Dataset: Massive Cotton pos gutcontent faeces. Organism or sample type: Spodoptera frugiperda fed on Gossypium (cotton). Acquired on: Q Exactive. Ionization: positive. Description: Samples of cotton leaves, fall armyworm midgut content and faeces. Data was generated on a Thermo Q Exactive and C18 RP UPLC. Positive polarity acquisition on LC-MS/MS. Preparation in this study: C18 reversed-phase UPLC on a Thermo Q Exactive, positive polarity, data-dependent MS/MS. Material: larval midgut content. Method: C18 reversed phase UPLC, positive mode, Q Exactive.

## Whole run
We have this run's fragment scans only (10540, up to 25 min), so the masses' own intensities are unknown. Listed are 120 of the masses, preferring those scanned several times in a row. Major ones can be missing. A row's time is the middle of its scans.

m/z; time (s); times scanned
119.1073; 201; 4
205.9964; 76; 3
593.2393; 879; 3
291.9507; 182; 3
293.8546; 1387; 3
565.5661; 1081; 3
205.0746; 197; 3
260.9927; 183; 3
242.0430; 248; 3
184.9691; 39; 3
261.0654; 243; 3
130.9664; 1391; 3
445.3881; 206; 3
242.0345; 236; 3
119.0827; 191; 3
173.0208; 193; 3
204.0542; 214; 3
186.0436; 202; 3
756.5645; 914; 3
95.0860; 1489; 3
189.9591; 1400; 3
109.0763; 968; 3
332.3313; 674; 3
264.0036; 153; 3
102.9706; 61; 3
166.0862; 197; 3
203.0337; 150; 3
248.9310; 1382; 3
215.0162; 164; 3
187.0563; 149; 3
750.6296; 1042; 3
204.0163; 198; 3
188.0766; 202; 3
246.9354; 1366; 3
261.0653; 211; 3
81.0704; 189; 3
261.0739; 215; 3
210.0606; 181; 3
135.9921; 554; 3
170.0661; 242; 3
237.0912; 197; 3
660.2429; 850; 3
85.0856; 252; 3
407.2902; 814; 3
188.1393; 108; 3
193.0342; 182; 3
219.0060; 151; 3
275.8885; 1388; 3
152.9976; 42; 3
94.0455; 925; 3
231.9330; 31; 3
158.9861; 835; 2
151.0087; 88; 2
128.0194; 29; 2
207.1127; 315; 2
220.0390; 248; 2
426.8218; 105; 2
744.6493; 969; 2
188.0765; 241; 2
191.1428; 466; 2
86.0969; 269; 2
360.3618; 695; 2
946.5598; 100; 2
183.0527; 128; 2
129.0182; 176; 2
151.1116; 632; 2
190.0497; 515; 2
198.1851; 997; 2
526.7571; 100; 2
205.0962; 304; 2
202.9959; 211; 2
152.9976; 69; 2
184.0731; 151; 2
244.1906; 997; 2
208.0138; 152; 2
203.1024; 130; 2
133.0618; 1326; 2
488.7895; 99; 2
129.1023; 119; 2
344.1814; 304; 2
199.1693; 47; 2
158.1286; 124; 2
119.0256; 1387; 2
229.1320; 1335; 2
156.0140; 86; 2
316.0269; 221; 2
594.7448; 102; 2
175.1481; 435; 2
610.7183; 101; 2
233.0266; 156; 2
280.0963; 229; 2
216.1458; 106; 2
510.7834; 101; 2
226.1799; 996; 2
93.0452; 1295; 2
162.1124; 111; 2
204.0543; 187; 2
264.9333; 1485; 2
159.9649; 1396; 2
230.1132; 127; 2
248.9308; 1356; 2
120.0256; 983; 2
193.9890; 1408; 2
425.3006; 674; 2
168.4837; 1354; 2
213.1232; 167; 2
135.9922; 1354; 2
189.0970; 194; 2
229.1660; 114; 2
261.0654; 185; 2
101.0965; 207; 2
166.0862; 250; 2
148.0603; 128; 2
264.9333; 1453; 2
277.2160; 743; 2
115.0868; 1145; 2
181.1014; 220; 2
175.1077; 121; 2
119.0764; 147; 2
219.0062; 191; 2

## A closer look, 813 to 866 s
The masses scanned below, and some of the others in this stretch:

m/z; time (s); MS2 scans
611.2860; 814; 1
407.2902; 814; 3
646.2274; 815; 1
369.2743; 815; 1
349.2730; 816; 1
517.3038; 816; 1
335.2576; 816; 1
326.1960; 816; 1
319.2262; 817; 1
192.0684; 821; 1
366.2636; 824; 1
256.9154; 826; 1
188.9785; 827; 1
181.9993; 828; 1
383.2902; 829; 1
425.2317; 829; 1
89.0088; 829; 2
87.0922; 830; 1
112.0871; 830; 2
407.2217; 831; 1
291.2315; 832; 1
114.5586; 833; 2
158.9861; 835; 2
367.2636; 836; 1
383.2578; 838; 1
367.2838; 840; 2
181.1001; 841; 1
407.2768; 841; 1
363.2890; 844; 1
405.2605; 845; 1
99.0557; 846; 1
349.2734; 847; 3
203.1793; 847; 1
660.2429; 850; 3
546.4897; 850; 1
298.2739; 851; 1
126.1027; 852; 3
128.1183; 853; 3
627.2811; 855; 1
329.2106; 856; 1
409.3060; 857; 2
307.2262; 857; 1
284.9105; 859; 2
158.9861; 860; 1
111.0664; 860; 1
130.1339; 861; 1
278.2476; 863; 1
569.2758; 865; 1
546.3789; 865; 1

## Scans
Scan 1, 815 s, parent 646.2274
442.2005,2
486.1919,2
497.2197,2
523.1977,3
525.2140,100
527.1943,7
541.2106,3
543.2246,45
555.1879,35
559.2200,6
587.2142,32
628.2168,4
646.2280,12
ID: Candidate ion formulas, none certain: C33H37NNaO11+ 0.11.

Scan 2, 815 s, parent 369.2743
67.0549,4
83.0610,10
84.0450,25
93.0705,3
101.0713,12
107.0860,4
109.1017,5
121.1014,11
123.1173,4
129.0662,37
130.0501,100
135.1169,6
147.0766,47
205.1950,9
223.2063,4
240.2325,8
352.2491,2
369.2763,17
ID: Ion C20H37N2O4+, likely [M+H]+ of C20H36N2O4; structure open. Confidence 0.95. Class: Carboxylic acids and derivatives.
Assigned peaks:
- m/z 67.0549 C5H7+
- m/z 83.0610 C4H7N2+
- m/z 84.0450 C4H6NO+
- m/z 101.0713 C4H9N2O+
- m/z 109.1017 C8H13+
- m/z 121.1014 C9H13+
- m/z 129.0662 C5H9N2O2+
- m/z 130.0501 C5H8NO3+
- m/z 135.1169 C10H15+
- m/z 147.0766 C5H11N2O3+
- m/z 205.1950 C15H25+ (C5H12N2O4 lost)
- m/z 240.2325 C15H30NO+ (C5H7NO3 lost)
- m/z 369.2763 C20H37N2O4+ (precursor)

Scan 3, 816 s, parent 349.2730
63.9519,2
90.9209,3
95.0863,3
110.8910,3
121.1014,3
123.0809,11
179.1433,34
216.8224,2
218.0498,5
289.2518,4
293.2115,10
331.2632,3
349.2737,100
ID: Ion formula C22H37O3+; adduct and structure open. Confidence 0.99.
Assigned peaks:
- m/z 95.0863 C7H11+
- m/z 121.1014 C9H13+
- m/z 123.0809 C8H11O+
- m/z 179.1433 C12H19O+ (C10H18O2 lost)
- m/z 293.2115 C18H29O3+ (C4H8 lost)
- m/z 331.2632 C22H35O2+ (H2O lost)
- m/z 349.2737 C22H37O3+ (precursor)

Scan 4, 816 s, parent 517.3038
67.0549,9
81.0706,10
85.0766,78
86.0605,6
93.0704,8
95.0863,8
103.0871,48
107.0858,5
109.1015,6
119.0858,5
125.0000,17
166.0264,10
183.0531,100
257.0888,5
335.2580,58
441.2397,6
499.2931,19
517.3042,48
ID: Tentative composition C25H46N2O7P+. Confidence 0.73. Class: Glycerophospholipids.
Assigned peaks:
- m/z 67.0549 C5H7+
- m/z 81.0706 C6H9+
- m/z 85.0766 C4H9N2+
- m/z 86.0605 C4H8NO+
- m/z 93.0704 C7H9+
- m/z 95.0863 C7H11+
- m/z 103.0871 C4H11N2O+
- m/z 107.0858 C8H11+
- m/z 109.1015 C8H13+
- m/z 119.0858 C9H11+
- m/z 125.0000 C2H6O4P+
- m/z 166.0264 C4H9NO4P+
- m/z 183.0531 C4H12N2O4P+
- m/z 335.2580 C21H35O3+ (C4H11N2O4P lost)
- m/z 499.2931 C25H44N2O6P+ (H2O lost)
- m/z 517.3042 C25H46N2O7P+ (precursor)

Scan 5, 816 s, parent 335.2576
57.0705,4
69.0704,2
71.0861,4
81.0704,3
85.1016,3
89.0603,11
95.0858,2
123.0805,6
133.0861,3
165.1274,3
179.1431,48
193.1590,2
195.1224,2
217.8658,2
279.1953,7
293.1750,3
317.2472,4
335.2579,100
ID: Ion formula C21H35O3+; adduct and structure open. Confidence 0.98.
Assigned peaks:
- m/z 57.0705 C4H9+
- m/z 69.0704 C5H9+
- m/z 71.0861 C5H11+
- m/z 81.0704 C6H9+
- m/z 85.1016 C6H13+
- m/z 95.0858 C7H11+
- m/z 123.0805 C8H11O+
- m/z 165.1274 C11H17O+ (C10H18O2 lost)
- m/z 179.1431 C12H19O+ (C9H16O2 lost)
- m/z 193.1590 C13H21O+ (C8H14O2 lost)
- m/z 335.2579 C21H35O3+ (precursor)

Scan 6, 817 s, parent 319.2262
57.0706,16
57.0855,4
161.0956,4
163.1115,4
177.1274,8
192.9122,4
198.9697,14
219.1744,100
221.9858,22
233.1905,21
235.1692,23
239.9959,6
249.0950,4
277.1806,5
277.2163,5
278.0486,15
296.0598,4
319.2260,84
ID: Ion formula C20H31O3+; adduct and structure open. Confidence 0.98.
Assigned peaks:
- m/z 57.0706 C4H9+
- m/z 163.1115 C11H15O+ (C9H16O2 lost)
- m/z 177.1274 C12H17O+ (C8H14O2 lost)
- m/z 219.1744 C15H23O+ (C5H8O2 lost)
- m/z 233.1905 C16H25O+ (C4H6O2 lost)
- m/z 235.1692 C15H23O2+ (C5H8O lost)
- m/z 277.1806 C17H25O3+ (C3H6 lost)
- m/z 277.2163 C18H29O2+ (C2H2O lost)
- m/z 319.2260 C20H31O3+ (precursor)

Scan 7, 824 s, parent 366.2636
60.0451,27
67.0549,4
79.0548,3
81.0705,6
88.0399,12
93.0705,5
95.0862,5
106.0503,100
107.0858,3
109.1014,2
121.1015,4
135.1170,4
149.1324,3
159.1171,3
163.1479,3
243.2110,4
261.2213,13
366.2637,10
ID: Ion C21H36NO4+, likely [M+H]+ of C21H35NO4; structure open. Confidence 0.99. Class: Carboxylic acids and derivatives.
Assigned peaks:
- m/z 60.0451 C2H6NO+
- m/z 81.0705 C6H9+
- m/z 88.0399 C3H6NO2+
- m/z 93.0705 C7H9+
- m/z 95.0862 C7H11+
- m/z 106.0503 C3H8NO3+
- m/z 121.1015 C9H13+
- m/z 135.1170 C10H15+
- m/z 261.2213 C18H29O+ (C3H7NO3 lost)
- m/z 366.2637 C21H36NO4+ (precursor)

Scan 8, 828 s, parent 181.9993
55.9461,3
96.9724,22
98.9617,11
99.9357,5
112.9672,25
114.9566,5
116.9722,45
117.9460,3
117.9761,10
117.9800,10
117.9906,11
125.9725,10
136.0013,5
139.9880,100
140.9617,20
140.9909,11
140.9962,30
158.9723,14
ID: Reads as inorganic or metal-containing ion. Confidence 0.80.

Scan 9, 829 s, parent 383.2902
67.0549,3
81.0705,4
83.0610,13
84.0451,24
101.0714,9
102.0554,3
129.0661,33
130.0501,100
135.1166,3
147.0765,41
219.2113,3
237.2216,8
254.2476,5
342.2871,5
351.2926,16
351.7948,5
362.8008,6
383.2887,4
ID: Lipid FA 16:1 amide of glutamine (C21H38N2O4, [M+H]+); chains and positions are not fixed. Confidence 0.92.
Assigned peaks:
- m/z 83.0610 C4H7N2+
- m/z 84.0451 C4H6NO+
- m/z 101.0714 C4H9N2O+
- m/z 129.0661 C5H9N2O2+
- m/z 130.0501 C5H8NO3+
- m/z 147.0765 C5H11N2O3+
- m/z 237.2216 C16H29O+ (C5H10N2O3 lost)
- m/z 383.2887 C21H39N2O4+ (precursor)

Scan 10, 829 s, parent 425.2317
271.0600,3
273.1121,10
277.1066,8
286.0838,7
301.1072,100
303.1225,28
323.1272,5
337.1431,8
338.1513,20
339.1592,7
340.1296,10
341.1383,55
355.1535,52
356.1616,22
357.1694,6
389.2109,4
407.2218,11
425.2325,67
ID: Ion formula C26H33O5+; adduct and structure open. Confidence 0.95.
Ranked candidates for C26H32O5 [M+H]+:
- 8% Neomarinone, CC(=CCC1(C)c2c(O)cc3c(c2OC1C)C(O)=C(C)C(=O)C3=O)C1(C)CCCC1C
- 6% COc1c(O)c(C=O)c2c(c1C(C)C)C(=O)C1(C)C(CC=C(C)C1CC=C(C)C)C2=O
- 86% not listed
Assigned peaks:
- m/z 273.1121 C16H17O4+ (C10H16O lost)
- m/z 301.1072 C17H17O5+ (C9H16 lost)
- m/z 338.1513 C21H22O4+•
- m/z 339.1592 C21H23O4+ (C5H10O lost)
- m/z 341.1383 C20H21O5+ (C6H12 lost)
- m/z 407.2218 C26H31O4+ (H2O lost)
- m/z 425.2325 C26H33O5+ (precursor)

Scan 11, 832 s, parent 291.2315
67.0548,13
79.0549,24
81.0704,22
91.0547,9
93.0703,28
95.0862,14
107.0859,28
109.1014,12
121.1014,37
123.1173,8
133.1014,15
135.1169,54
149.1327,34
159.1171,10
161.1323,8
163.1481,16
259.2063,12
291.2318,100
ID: Ion formula C19H31O2+; adduct and structure open. Confidence 1.00. Class: Fatty Acyls.
Assigned peaks:
- m/z 67.0548 C5H7+
- m/z 79.0549 C6H7+
- m/z 81.0704 C6H9+
- m/z 91.0547 C7H7+
- m/z 93.0703 C7H9+ (C12H22O2 lost)
- m/z 95.0862 C7H11+ (C12H20O2 lost)
- m/z 107.0859 C8H11+ (C11H20O2 lost)
- m/z 109.1014 C8H13+ (C11H18O2 lost)
- m/z 121.1014 C9H13+ (C10H18O2 lost)
- m/z 123.1173 C9H15+ (C10H16O2 lost)
- m/z 133.1014 C10H13+ (C9H18O2 lost)
- m/z 135.1169 C10H15+ (C9H16O2 lost)
- m/z 149.1327 C11H17+ (C8H14O2 lost)
- m/z 159.1171 C12H15+ (C7H16O2 lost)
- m/z 161.1323 C12H17+ (C7H14O2 lost)
- m/z 163.1481 C12H19+ (C7H12O2 lost)
- m/z 259.2063 C18H27O+ (CH4O lost)
- m/z 291.2318 C19H31O2+ (precursor)

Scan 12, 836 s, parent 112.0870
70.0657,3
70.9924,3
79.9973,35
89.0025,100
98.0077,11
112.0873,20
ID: Ion formula C5H10N3+; adduct and structure open. This scan alone may not settle the call. Much of the strong signal is not assigned to this ion.

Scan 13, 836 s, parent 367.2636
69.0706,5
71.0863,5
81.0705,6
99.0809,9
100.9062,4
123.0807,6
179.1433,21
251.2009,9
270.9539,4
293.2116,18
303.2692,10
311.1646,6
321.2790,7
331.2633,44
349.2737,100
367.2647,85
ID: Small ions: 123.0807 C8H11O+, 99.0809 C6H11O+, 81.0705 C6H9+, 71.0863 C5H11+, 69.0706 C5H9+.

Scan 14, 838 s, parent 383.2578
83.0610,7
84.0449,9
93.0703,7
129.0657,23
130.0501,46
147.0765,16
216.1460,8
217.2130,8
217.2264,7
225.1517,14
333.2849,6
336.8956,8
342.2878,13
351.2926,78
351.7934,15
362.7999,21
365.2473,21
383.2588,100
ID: Small ions: 147.0765 C5H11N2O3+, 130.0501 C5H8NO3+, 129.0657 C5H9N2O2+, 93.0703 C7H9+, 84.0449 C4H6NO+, 83.0610 C4H7N2+.

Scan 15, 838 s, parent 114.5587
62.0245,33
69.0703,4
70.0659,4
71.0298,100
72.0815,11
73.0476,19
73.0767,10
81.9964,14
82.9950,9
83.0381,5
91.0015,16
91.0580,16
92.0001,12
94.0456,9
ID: Not annotated.

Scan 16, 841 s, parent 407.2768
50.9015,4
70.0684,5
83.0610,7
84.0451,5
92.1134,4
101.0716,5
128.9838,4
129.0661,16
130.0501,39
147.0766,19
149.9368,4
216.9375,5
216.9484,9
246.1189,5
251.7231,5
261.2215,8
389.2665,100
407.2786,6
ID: Precursor loses H2O to 389.2665. Small ions: 147.0766 C5H11N2O3+, 130.0501 C5H8NO3+, 129.0661 C5H9N2O2+, 83.0610 C4H7N2+.

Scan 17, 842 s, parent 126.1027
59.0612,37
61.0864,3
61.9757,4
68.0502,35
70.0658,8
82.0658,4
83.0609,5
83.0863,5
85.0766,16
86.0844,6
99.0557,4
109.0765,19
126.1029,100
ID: Ion formula C6H12N3+; adduct and structure open. Confidence 1.00.
Assigned peaks:
- m/z 59.0612 C2H7N2+ (C4H5N lost)
- m/z 68.0502 C4H6N+ (C2H6N2 lost)
- m/z 70.0658 C4H8N+ (C2H4N2 lost)
- m/z 82.0658 C5H8N+ (CH4N2 lost)
- m/z 83.0609 C4H7N2+ (C2H5N lost)
- m/z 85.0766 C4H9N2+ (C2H3N lost)
- m/z 109.0765 C6H9N2+ (NH3 lost)
- m/z 126.1029 C6H12N3+ (precursor)

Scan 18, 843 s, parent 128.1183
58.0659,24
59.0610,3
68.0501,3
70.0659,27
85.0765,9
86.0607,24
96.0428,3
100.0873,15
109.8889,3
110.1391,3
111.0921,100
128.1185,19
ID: Ion formula C6H14N3+; adduct and structure open. Confidence 1.00.
Ranked candidates for C6H13N3 [M+H]+:
- 10% 3-(3-aminopropylamino)propanenitrile, N#CCCNCCCN
- 6% (2-methyl-1,4,5,6-tetrahydropyrimidin-6-yl)methanamine, CC1=NCCC(CN)N1
- 84% not listed
Assigned peaks:
- m/z 58.0659 C3H8N+ (C3H6N2 lost)
- m/z 70.0659 C4H8N+ (C2H6N2 lost)
- m/z 85.0765 C4H9N2+ (C2H5N lost)
- m/z 100.0873 C4H10N3+ (C2H4 lost)
- m/z 111.0921 C6H11N2+ (NH3 lost)
- m/z 128.1185 C6H14N3+ (precursor)

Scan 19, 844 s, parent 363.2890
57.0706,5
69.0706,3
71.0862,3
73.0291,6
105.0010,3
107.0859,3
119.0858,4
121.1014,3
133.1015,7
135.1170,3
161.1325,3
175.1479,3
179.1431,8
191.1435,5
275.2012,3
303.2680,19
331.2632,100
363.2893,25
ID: Ion C23H39O3+, likely [M+H]+ of C23H38O3; structure open. Confidence 0.86.
Assigned peaks:
- m/z 57.0706 C4H9+
- m/z 73.0291 C3H5O2+
- m/z 133.1015 C10H13+
- m/z 179.1431 C12H19O+ (C11H20O2 lost)
- m/z 191.1435 C13H19O+ (C10H20O2 lost)
- m/z 331.2632 C22H35O2+ (CH4O lost)
- m/z 363.2893 C23H39O3+ (precursor)

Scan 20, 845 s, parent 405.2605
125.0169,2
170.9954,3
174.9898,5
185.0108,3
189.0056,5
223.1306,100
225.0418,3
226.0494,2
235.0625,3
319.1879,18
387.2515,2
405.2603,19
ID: Tentative composition C22H38NaO5+. Confidence 0.76.
Assigned peaks:
- m/z 223.1306 C11H20NaO3+ (C11H18O2 lost)
- m/z 319.1879 C17H28NaO4+ (C5H10O lost)
- m/z 405.2603 C22H38NaO5+ (precursor)

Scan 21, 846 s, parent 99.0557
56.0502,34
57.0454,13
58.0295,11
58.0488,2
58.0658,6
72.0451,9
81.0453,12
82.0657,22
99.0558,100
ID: Ion formula C4H7N2O+; adduct and structure open. Confidence 1.00.
Assigned peaks:
- m/z 56.0502 C3H6N+ (HNCO lost)
- m/z 57.0454 C2H5N2+ (C2H2O lost)
- m/z 58.0295 C2H4NO+ (C2H3N lost)
- m/z 72.0451 C3H6NO+ (HCN lost)
- m/z 81.0453 C4H5N2+ (H2O lost)
- m/z 99.0558 C4H7N2O+ (precursor)

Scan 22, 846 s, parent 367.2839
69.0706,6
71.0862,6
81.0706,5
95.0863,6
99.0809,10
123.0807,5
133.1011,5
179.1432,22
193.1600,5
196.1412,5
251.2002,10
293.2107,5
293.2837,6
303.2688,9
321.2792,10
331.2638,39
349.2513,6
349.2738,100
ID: Ion C22H39O4+, likely [M+H]+ of C22H38O4; structure open. Confidence 0.90.
Assigned peaks:
- m/z 69.0706 C5H9+
- m/z 71.0862 C5H11+
- m/z 81.0706 C6H9+
- m/z 95.0863 C7H11+
- m/z 99.0809 C6H11O+
- m/z 123.0807 C8H11O+
- m/z 133.1011 C10H13+
- m/z 179.1432 C12H19O+ (C10H20O3 lost)
- m/z 193.1600 C13H21O+ (C9H18O3 lost)
- m/z 303.2688 C21H35O+ (CH2O2 + H2O lost)
- m/z 321.2792 C21H37O2+ (CH2O2 lost)
- m/z 331.2638 C22H35O2+ (2 H2O lost)
- m/z 349.2738 C22H37O3+ (H2O lost)

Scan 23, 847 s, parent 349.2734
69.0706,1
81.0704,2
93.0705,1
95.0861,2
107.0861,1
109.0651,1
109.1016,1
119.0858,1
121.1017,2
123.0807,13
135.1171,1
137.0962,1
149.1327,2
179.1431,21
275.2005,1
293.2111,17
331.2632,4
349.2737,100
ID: Ion formula C22H37O3+; adduct and structure open. Confidence 0.99.
Assigned peaks:
- m/z 69.0706 C5H9+
- m/z 81.0704 C6H9+
- m/z 93.0705 C7H9+
- m/z 95.0861 C7H11+
- m/z 107.0861 C8H11+
- m/z 109.0651 C7H9O+
- m/z 109.1016 C8H13+
- m/z 119.0858 C9H11+
- m/z 121.1017 C9H13+
- m/z 123.0807 C8H11O+
- m/z 135.1171 C10H15+
- m/z 137.0962 C9H13O+
- m/z 149.1327 C11H17+
- m/z 179.1431 C12H19O+ (C10H18O2 lost)
- m/z 275.2005 C18H27O2+ (C4H10O lost)
- m/z 293.2111 C18H29O3+ (C4H8 lost)
- m/z 331.2632 C22H35O2+ (H2O lost)
- m/z 349.2737 C22H37O3+ (precursor)

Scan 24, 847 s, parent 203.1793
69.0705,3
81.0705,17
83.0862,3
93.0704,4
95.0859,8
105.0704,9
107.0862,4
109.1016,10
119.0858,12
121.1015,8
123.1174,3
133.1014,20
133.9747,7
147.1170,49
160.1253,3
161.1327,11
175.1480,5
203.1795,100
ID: Ion formula C15H23+; adduct and structure open. Confidence 1.00.
Assigned peaks:
- m/z 69.0705 C5H9+ (C10H14 lost)
- m/z 81.0705 C6H9+ (C9H14 lost)
- m/z 83.0862 C6H11+ (C9H12 lost)
- m/z 93.0704 C7H9+ (C8H14 lost)
- m/z 95.0859 C7H11+ (C8H12 lost)
- m/z 105.0704 C8H9+ (C7H14 lost)
- m/z 107.0862 C8H11+ (C7H12 lost)
- m/z 109.1016 C8H13+ (C7H10 lost)
- m/z 119.0858 C9H11+ (C6H12 lost)
- m/z 121.1015 C9H13+ (C6H10 lost)
- m/z 123.1174 C9H15+ (C6H8 lost)
- m/z 133.1014 C10H13+ (C5H10 lost)
- m/z 147.1170 C11H15+ (C4H8 lost)
- m/z 161.1327 C12H17+ (C3H6 lost)
- m/z 175.1480 C13H19+ (C2H4 lost)
- m/z 203.1795 C15H23+ (precursor)

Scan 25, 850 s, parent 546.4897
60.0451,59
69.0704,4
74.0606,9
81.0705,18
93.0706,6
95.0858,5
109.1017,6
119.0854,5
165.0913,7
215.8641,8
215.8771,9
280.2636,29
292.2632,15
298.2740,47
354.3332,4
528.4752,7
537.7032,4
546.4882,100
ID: Tentatively the lipid Cer 35:4;O2 (C35H63NO3, [M+H]+). Confidence 0.62.
Assigned peaks:
- m/z 60.0451 C2H6NO+
- m/z 69.0704 C5H9+
- m/z 74.0606 C3H8NO+
- m/z 81.0705 C6H9+
- m/z 93.0706 C7H9+
- m/z 95.0858 C7H11+
- m/z 109.1017 C8H13+
- m/z 119.0854 C9H11+
- m/z 165.0913 C10H13O2+
- m/z 280.2636 C18H34NO+
- m/z 298.2740 C18H36NO2+
- m/z 546.4882 C35H64NO3+ (precursor)

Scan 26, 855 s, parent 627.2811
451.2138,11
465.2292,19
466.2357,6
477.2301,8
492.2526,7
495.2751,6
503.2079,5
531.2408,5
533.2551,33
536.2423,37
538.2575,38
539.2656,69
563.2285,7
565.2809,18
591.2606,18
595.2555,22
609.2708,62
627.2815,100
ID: Ion C35H39N4O7+, likely [M+H]+ of C35H38N4O7; structure open. Confidence 0.92. Class: Tetrapyrroles and derivatives.
Assigned peaks:
- m/z 466.2357 C26H32N3O5+ (C9H7NO2 lost)
- m/z 503.2079 C30H31O7+ (C5H8N4 lost)
- m/z 536.2423 C29H34N3O7+ (C6H5N lost)
- m/z 538.2575 C29H36N3O7+ (C6H3N lost)
- m/z 539.2656 C32H35N4O4+ (C3H4O3 lost)
- m/z 565.2809 C34H37N4O4+ (CH2O3 lost)
- m/z 591.2606 C35H35N4O5+ (2 H2O lost)
- m/z 595.2555 C34H35N4O6+ (CH4O lost)
- m/z 609.2708 C35H37N4O6+ (H2O lost)
- m/z 627.2815 C35H39N4O7+ (precursor)

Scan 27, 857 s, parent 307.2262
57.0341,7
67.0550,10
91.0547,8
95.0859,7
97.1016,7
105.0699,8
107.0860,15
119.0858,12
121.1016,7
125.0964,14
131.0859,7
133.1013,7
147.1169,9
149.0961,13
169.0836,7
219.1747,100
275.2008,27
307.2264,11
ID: Ion formula C19H31O3+; adduct and structure open. Confidence 1.00.
Assigned peaks:
- m/z 57.0341 C3H5O+
- m/z 67.0550 C5H7+
- m/z 91.0547 C7H7+
- m/z 95.0859 C7H11+
- m/z 97.1016 C7H13+
- m/z 105.0699 C8H9+
- m/z 107.0860 C8H11+
- m/z 119.0858 C9H11+ (C10H20O3 lost)
- m/z 121.1016 C9H13+ (C10H18O3 lost)
- m/z 125.0964 C8H13O+ (C11H18O2 lost)
- m/z 131.0859 C10H11+ (C9H20O3 lost)
- m/z 133.1013 C10H13+ (C9H18O3 lost)
- m/z 147.1169 C11H15+ (C8H16O3 lost)
- m/z 149.0961 C10H13O+ (C9H18O2 lost)
- m/z 219.1747 C15H23O+ (C4H8O2 lost)
- m/z 275.2008 C18H27O2+ (CH4O lost)
- m/z 307.2264 C19H31O3+ (precursor)

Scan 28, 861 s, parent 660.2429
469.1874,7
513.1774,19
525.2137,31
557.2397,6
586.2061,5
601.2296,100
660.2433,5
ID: Candidate ion formulas, none certain: C34H39NNaO11+ 0.11.

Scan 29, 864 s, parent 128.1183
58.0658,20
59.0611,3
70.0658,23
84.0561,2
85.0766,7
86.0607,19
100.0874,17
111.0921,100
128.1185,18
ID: Ion formula C6H14N3+; adduct and structure open. Confidence 1.00.
Ranked candidates for C6H13N3 [M+H]+:
- 10% 3-(3-aminopropylamino)propanenitrile, N#CCCNCCCN
- 6% (2-methyl-1,4,5,6-tetrahydropyrimidin-6-yl)methanamine, CC1=NCCC(CN)N1
- 84% not listed
Assigned peaks:
- m/z 58.0658 C3H8N+ (C3H6N2 lost)
- m/z 70.0658 C4H8N+ (C2H6N2 lost)
- m/z 85.0766 C4H9N2+ (C2H5N lost)
- m/z 100.0874 C4H10N3+ (C2H4 lost)
- m/z 111.0921 C6H11N2+ (NH3 lost)
- m/z 128.1185 C6H14N3+ (precursor)

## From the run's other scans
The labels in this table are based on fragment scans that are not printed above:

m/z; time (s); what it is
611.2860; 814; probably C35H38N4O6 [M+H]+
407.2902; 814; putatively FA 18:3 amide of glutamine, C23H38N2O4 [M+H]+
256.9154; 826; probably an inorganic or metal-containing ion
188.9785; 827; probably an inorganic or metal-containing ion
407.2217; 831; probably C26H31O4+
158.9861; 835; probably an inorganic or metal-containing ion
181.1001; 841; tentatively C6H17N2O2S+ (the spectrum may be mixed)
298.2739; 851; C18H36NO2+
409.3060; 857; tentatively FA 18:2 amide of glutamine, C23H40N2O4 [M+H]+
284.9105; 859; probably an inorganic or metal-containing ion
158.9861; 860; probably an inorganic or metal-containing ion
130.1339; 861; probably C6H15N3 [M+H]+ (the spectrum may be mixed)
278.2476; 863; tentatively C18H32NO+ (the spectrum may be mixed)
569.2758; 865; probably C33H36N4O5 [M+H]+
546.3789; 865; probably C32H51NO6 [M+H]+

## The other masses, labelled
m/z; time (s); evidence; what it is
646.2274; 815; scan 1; unlabelled
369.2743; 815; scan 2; probably C20H36N2O4 [M+H]+
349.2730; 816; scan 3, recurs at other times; C22H37O3+ (perhaps background, or a peak's tail)
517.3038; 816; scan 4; tentatively C25H46N2O7P+
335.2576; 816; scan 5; C21H35O3+
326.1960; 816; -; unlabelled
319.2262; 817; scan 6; C20H31O3+
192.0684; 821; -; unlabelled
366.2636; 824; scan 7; probably C21H35NO4 [M+H]+
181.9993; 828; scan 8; probably an inorganic or metal-containing ion
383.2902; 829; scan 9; FA 16:1 amide of glutamine, C21H38N2O4 [M+H]+
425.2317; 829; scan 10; C26H33O5+
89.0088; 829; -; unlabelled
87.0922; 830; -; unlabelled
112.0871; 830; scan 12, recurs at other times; probably C5H10N3+ (the spectrum may be mixed) (perhaps background, or a peak's tail)
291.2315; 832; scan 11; C19H31O2+
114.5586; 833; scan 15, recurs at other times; unlabelled (perhaps background, or a peak's tail)
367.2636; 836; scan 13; unlabelled
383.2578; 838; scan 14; unlabelled
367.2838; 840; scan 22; probably C22H38O4 [M+H]+
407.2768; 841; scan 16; unlabelled
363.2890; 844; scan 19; probably C23H38O3 [M+H]+
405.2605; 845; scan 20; tentatively C22H38NaO5+
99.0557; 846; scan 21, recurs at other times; C4H7N2O+ (perhaps background, or a peak's tail)
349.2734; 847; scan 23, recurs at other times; C22H37O3+ (perhaps background, or a peak's tail)
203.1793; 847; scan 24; C15H23+
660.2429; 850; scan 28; unlabelled
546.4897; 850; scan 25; tentatively Cer 35:4;O2, C35H63NO3 [M+H]+
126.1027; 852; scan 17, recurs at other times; C6H12N3+ (perhaps background, or a peak's tail)
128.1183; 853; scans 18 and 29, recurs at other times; C6H14N3+ (perhaps background, or a peak's tail)
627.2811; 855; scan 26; probably C35H38N4O7 [M+H]+
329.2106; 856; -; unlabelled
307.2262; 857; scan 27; C19H31O3+
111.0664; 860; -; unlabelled